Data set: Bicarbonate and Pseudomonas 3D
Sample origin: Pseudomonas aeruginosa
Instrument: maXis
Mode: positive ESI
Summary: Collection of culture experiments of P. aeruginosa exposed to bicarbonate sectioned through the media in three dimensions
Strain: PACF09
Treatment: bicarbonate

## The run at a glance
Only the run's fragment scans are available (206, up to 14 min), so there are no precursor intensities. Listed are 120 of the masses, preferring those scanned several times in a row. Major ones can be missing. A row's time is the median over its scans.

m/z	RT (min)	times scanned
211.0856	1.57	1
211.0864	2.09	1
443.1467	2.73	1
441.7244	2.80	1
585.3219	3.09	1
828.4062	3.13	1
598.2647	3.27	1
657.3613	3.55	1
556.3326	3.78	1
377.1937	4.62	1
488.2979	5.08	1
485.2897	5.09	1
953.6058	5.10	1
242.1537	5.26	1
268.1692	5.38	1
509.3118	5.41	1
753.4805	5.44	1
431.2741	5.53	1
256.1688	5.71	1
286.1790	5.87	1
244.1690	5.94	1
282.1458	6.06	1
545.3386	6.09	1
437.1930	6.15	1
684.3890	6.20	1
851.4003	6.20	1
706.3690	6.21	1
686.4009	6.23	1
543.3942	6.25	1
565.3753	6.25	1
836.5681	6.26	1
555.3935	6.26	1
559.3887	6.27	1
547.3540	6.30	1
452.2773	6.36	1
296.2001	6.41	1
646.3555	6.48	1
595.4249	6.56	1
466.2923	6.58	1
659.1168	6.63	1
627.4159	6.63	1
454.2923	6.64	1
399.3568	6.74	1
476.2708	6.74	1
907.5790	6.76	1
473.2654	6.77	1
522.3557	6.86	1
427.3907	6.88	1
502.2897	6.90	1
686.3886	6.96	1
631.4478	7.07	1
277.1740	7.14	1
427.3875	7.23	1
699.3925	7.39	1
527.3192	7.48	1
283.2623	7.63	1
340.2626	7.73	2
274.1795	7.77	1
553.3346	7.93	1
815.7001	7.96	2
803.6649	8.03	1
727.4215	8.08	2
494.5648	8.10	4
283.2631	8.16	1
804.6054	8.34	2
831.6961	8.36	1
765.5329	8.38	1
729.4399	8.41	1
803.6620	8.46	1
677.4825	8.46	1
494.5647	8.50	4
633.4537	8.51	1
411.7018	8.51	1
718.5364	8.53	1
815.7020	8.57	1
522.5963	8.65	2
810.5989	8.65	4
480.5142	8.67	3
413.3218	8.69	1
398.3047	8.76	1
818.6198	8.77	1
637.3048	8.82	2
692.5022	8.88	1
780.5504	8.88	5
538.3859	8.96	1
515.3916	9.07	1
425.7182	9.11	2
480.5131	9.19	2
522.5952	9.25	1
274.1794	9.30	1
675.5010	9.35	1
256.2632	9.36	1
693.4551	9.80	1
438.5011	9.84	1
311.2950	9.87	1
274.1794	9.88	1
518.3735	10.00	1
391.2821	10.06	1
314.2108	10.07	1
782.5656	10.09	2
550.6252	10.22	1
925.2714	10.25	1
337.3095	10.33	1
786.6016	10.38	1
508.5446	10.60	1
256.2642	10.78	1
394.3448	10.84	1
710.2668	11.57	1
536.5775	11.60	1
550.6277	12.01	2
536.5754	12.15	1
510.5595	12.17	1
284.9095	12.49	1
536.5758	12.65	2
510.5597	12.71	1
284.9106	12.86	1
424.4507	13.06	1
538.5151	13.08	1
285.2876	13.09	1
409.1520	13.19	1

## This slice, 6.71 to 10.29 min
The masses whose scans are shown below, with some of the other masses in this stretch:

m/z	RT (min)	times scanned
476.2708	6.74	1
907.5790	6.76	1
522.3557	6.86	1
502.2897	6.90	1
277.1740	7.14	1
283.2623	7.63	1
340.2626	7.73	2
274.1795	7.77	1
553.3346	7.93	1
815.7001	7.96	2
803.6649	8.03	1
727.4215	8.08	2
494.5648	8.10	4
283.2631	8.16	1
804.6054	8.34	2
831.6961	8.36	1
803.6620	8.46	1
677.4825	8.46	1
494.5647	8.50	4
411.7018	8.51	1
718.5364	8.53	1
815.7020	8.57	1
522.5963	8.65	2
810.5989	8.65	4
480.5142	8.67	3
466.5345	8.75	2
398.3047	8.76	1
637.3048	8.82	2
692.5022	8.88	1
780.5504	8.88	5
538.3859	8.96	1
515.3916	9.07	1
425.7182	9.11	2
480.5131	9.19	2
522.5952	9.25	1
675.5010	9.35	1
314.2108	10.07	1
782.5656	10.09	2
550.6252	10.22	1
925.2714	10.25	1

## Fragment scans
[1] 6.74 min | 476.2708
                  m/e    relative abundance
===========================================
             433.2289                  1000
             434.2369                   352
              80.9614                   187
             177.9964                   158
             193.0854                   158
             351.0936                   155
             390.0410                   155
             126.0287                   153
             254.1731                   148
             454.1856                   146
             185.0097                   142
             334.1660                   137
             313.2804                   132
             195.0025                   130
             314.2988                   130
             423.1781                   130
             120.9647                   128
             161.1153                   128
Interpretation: Ion formula probably C21H44NNaO7P+. A better scan would help confirm this.

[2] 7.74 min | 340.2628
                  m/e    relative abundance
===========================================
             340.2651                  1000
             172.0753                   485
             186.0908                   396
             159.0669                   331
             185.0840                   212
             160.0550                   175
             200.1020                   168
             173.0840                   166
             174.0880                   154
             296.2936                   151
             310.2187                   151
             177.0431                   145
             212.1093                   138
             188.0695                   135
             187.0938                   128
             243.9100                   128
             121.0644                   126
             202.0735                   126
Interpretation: Ion formula probably C23H34NO+. Some main peaks are unassigned, so the spectrum may be mixed.

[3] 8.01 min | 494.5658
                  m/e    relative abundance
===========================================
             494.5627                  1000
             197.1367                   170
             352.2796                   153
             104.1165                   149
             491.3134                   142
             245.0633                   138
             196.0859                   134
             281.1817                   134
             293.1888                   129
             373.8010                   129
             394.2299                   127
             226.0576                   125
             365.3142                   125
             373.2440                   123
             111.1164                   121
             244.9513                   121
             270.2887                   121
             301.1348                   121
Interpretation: Ion formula probably C34H72N+. Some main peaks are unassigned, so the spectrum may be mixed.

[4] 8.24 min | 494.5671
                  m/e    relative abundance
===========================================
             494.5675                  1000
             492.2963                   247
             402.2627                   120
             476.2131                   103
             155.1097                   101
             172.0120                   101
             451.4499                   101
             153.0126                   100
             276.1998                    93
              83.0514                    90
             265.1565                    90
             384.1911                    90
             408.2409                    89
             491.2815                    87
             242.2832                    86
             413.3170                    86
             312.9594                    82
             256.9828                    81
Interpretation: Ion formula probably C34H72N+.

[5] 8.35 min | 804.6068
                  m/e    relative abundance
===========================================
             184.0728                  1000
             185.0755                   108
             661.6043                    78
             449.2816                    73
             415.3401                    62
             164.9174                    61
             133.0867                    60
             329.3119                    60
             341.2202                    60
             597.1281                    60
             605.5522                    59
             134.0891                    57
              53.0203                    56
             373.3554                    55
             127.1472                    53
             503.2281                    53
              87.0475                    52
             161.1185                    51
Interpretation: A weak lead: PC 36:1;O, C44H86NO9P, [M+H]+. A better scan would help confirm this. Confidence 0.64.
Assigned peaks: 127.1472 C9H19+ | 184.0728 C5H15NO4P+ | 415.3401 C24H47O5+

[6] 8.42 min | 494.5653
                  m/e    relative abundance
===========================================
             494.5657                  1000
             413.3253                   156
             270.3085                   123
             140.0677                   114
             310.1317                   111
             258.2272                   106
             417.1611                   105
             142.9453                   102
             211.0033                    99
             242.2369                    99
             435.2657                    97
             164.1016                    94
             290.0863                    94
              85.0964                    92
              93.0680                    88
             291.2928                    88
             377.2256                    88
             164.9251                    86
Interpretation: Ion formula probably C34H72N+. A better scan would help confirm this.

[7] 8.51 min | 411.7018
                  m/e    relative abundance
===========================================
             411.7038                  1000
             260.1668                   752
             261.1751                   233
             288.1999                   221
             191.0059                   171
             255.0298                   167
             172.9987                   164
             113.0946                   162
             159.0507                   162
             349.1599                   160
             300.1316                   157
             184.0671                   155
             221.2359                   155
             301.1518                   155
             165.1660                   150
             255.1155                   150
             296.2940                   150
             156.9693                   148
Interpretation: Formula: undetermined. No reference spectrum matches.

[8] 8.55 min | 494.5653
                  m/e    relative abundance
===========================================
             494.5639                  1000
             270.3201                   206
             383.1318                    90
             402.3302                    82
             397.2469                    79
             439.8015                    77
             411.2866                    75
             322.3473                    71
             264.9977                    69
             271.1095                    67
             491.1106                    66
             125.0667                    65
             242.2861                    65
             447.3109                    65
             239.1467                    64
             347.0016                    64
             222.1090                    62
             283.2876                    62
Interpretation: Ion formula probably C34H72N+.

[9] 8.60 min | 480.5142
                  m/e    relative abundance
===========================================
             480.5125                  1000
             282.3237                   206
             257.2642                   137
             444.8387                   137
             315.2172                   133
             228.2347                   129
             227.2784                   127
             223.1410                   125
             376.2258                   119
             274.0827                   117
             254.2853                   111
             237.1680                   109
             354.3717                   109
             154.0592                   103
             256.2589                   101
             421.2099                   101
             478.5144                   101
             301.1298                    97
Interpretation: Ion formula probably C32H66NO+. A better scan would help confirm this. Some main peaks are unassigned, so the spectrum may be mixed.

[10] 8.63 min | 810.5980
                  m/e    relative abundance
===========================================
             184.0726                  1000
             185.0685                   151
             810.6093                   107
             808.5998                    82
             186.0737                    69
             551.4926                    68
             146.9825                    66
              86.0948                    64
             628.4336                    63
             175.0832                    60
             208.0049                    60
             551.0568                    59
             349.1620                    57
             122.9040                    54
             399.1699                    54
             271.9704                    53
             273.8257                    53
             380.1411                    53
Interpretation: Likely the lipid PC 38:4 (C46H84NO8P, [M+H]+). Confidence 0.82.
Assigned peaks: 184.0726 C5H15NO4P+ | 185.0685 C8H11NO4+• | 399.1699 C23H28O4P+ | 628.4336 C34H63NO7P+

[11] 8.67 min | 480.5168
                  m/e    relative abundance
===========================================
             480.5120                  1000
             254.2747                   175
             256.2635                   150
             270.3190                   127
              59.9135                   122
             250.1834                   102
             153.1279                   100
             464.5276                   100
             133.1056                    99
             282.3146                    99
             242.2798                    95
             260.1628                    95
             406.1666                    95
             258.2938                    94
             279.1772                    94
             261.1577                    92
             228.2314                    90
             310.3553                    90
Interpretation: Ion formula probably C32H66NO+. A better scan would help confirm this.

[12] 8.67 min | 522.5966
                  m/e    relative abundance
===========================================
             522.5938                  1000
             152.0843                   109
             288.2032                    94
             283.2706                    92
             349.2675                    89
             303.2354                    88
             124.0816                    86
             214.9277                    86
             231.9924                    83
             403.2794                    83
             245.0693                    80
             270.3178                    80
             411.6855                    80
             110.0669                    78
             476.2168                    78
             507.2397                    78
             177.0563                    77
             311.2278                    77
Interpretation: Ion formula probably C36H76N+.

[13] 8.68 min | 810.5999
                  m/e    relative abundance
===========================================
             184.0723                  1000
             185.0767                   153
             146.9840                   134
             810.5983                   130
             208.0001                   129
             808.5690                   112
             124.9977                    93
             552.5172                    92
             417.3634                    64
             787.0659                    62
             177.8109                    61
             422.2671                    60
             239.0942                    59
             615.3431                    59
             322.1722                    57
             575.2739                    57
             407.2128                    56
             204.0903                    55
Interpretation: Ion C46H85NO8P+, likely [M+H]+ of C46H84NO8P; structure open. Confidence 0.80.
Assigned peaks: 146.9840 C4H4O4P+ | 184.0723 C5H15NO4P+ | 208.0001 C5H7NO6P+ | 552.5172 C38H66NO+ | 810.5983 C46H85NO8P+ (precursor)

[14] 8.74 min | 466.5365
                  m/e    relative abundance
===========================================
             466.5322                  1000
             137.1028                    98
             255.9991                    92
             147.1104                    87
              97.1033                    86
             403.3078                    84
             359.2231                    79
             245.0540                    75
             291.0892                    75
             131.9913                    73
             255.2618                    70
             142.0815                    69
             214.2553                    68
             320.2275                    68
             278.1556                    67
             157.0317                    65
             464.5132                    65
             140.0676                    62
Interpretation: Ion formula probably C32H68N+. A better scan would help confirm this.

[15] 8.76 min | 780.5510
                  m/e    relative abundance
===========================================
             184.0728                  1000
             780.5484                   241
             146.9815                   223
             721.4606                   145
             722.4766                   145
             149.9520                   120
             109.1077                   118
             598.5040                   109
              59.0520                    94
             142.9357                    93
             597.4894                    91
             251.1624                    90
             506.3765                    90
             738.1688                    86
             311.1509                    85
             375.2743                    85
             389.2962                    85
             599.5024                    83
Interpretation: Likely the lipid PC 36:5 (C44H78NO8P, [M+H]+). Confidence 0.75.
Assigned peaks: 184.0728 C5H15NO4P+ | 251.1624 C15H23O3+ | 506.3765 C30H53NO3P+ | 599.5024 C39H67O4+ | 722.4766 C40H69NO8P+ (C4H10 lost) | 780.5484 C44H79NO8P+ (precursor)

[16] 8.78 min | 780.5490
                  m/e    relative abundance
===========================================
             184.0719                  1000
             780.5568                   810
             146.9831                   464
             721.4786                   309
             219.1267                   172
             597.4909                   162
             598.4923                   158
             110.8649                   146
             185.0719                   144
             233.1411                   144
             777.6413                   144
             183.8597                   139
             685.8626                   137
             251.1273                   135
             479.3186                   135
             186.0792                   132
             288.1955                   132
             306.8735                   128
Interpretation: A weak lead: PC 36:5, C44H78NO8P, [M+H]+. A better scan would help confirm this. Confidence 0.69.
Assigned peaks: 146.9831 C4H4O4P+ | 184.0719 C5H15NO4P+ | 219.1267 C13H17NO2+• | 233.1411 C14H19NO2+• | 251.1273 C14H19O4+ | 288.1955 C18H26NO2+ | 479.3186 C27H46NO4P+• | 598.4923 C35H69NO4P+ | 721.4786 C41H70O8P+ (C3H9N lost) | 780.5568 C44H79NO8P+ (precursor)

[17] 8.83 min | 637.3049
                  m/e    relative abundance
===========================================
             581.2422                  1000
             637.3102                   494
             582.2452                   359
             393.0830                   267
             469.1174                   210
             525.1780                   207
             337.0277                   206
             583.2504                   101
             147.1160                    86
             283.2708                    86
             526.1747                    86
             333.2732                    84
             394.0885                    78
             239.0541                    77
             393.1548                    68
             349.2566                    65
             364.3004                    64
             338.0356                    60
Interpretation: Precursor loses C4H8 to 581.2422. Formula: undetermined. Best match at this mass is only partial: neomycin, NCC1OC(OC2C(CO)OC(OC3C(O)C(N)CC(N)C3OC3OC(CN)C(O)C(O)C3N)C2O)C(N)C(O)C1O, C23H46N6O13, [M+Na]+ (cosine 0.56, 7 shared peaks).

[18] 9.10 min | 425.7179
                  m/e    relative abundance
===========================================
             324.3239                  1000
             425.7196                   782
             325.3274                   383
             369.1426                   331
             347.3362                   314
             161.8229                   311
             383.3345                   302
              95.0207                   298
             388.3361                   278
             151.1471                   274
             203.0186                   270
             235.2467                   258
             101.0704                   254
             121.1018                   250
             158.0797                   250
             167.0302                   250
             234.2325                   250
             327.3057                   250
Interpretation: Small ions: 121.1018 C9H13+, 101.0704 C4H9N2O+. Formula: undetermined. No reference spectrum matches.

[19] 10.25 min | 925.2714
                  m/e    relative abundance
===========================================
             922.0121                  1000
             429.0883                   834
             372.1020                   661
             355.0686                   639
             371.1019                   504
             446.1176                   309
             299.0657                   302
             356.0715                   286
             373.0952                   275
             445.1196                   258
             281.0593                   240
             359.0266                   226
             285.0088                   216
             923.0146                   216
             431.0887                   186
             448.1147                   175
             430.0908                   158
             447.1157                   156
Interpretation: Likely siloxane background ion. Confidence 0.95.

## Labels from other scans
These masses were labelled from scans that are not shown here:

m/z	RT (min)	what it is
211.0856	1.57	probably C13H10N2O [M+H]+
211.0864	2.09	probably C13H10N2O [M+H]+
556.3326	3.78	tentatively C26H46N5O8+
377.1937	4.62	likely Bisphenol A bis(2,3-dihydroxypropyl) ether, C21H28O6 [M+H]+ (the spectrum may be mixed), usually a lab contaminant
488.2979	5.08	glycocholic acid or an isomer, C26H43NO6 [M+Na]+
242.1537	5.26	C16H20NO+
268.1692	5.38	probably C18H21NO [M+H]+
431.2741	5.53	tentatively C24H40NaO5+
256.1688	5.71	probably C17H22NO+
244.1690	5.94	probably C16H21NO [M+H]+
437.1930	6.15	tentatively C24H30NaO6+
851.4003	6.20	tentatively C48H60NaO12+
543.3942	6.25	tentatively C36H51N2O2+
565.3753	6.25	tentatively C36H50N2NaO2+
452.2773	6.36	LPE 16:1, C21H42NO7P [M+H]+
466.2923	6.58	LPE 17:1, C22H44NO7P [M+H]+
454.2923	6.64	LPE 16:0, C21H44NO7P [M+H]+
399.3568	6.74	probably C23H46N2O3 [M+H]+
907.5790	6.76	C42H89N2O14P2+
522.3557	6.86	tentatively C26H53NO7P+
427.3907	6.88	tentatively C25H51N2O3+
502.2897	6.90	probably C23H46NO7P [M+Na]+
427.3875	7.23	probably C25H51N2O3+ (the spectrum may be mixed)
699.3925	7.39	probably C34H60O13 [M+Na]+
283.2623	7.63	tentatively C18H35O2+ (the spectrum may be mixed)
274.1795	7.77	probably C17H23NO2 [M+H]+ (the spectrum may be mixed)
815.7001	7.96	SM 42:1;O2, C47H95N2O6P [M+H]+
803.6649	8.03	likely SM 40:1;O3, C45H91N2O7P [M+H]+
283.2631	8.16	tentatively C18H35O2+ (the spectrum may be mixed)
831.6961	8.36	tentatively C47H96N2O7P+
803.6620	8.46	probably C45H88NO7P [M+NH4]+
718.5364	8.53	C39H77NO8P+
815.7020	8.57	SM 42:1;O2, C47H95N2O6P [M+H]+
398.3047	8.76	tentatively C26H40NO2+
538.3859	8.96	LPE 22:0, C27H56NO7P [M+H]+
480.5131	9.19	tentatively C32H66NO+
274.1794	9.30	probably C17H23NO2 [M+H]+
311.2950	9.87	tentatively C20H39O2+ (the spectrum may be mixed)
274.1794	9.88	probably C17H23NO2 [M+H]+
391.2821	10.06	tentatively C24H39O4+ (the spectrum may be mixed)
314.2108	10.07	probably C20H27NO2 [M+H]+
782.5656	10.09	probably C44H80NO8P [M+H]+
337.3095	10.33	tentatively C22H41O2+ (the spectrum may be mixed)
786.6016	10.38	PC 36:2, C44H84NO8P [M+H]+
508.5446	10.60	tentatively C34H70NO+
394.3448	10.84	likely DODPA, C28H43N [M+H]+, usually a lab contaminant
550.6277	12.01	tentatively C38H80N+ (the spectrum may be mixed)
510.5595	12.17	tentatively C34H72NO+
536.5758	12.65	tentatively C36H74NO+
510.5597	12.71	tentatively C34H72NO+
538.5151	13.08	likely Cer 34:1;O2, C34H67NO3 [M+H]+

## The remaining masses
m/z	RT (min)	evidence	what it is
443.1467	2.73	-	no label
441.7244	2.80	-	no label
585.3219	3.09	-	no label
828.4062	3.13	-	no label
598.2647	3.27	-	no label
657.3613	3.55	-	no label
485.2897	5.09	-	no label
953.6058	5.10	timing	probably [2M+Na]+ of the molecule that gives 488.2979 (glycocholic acid or an isomer)
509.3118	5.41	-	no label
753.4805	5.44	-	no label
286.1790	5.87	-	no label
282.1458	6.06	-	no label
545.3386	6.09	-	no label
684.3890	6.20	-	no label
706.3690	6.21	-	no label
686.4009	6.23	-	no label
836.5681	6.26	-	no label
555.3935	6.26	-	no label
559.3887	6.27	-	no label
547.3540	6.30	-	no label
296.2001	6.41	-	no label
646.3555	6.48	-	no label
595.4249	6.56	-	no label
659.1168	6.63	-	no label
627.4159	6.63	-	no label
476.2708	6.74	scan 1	tentatively C21H44NNaO7P+
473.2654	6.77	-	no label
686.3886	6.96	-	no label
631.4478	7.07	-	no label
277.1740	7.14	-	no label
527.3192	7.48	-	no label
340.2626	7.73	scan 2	tentatively C23H34NO+ (the spectrum may be mixed)
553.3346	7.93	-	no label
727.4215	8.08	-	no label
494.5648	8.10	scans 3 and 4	tentatively C34H72N+ (the spectrum may be mixed)
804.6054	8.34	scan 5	tentatively PC 36:1;O, C44H86NO9P [M+H]+
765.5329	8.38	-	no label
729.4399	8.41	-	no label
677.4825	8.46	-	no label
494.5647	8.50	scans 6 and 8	tentatively C34H72N+
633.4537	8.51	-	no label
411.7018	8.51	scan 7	no label
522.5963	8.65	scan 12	tentatively C36H76N+
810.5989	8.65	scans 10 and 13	likely PC 38:4, C46H84NO8P [M+H]+
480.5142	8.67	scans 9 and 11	tentatively C32H66NO+ (the spectrum may be mixed)
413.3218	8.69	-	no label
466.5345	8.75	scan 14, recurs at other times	tentatively C32H68N+ (perhaps background, or a peak's tail)
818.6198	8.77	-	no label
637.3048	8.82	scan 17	no label
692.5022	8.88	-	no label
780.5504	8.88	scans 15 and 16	likely PC 36:5, C44H78NO8P [M+H]+
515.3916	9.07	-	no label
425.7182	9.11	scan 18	no label
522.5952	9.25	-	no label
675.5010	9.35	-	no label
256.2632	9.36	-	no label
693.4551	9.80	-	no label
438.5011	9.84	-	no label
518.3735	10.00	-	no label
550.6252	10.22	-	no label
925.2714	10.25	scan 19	probably a siloxane background ion
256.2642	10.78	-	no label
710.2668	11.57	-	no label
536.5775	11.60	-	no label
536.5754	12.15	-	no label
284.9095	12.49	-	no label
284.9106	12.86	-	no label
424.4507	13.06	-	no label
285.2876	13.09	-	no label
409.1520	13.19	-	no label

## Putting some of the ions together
- At 5.08 min, 2 masses probably come from one molecule, glycocholic acid or an isomer (C26H43NO6): 488.2979 [M+Na]+ and 953.6058 [2M+Na]+.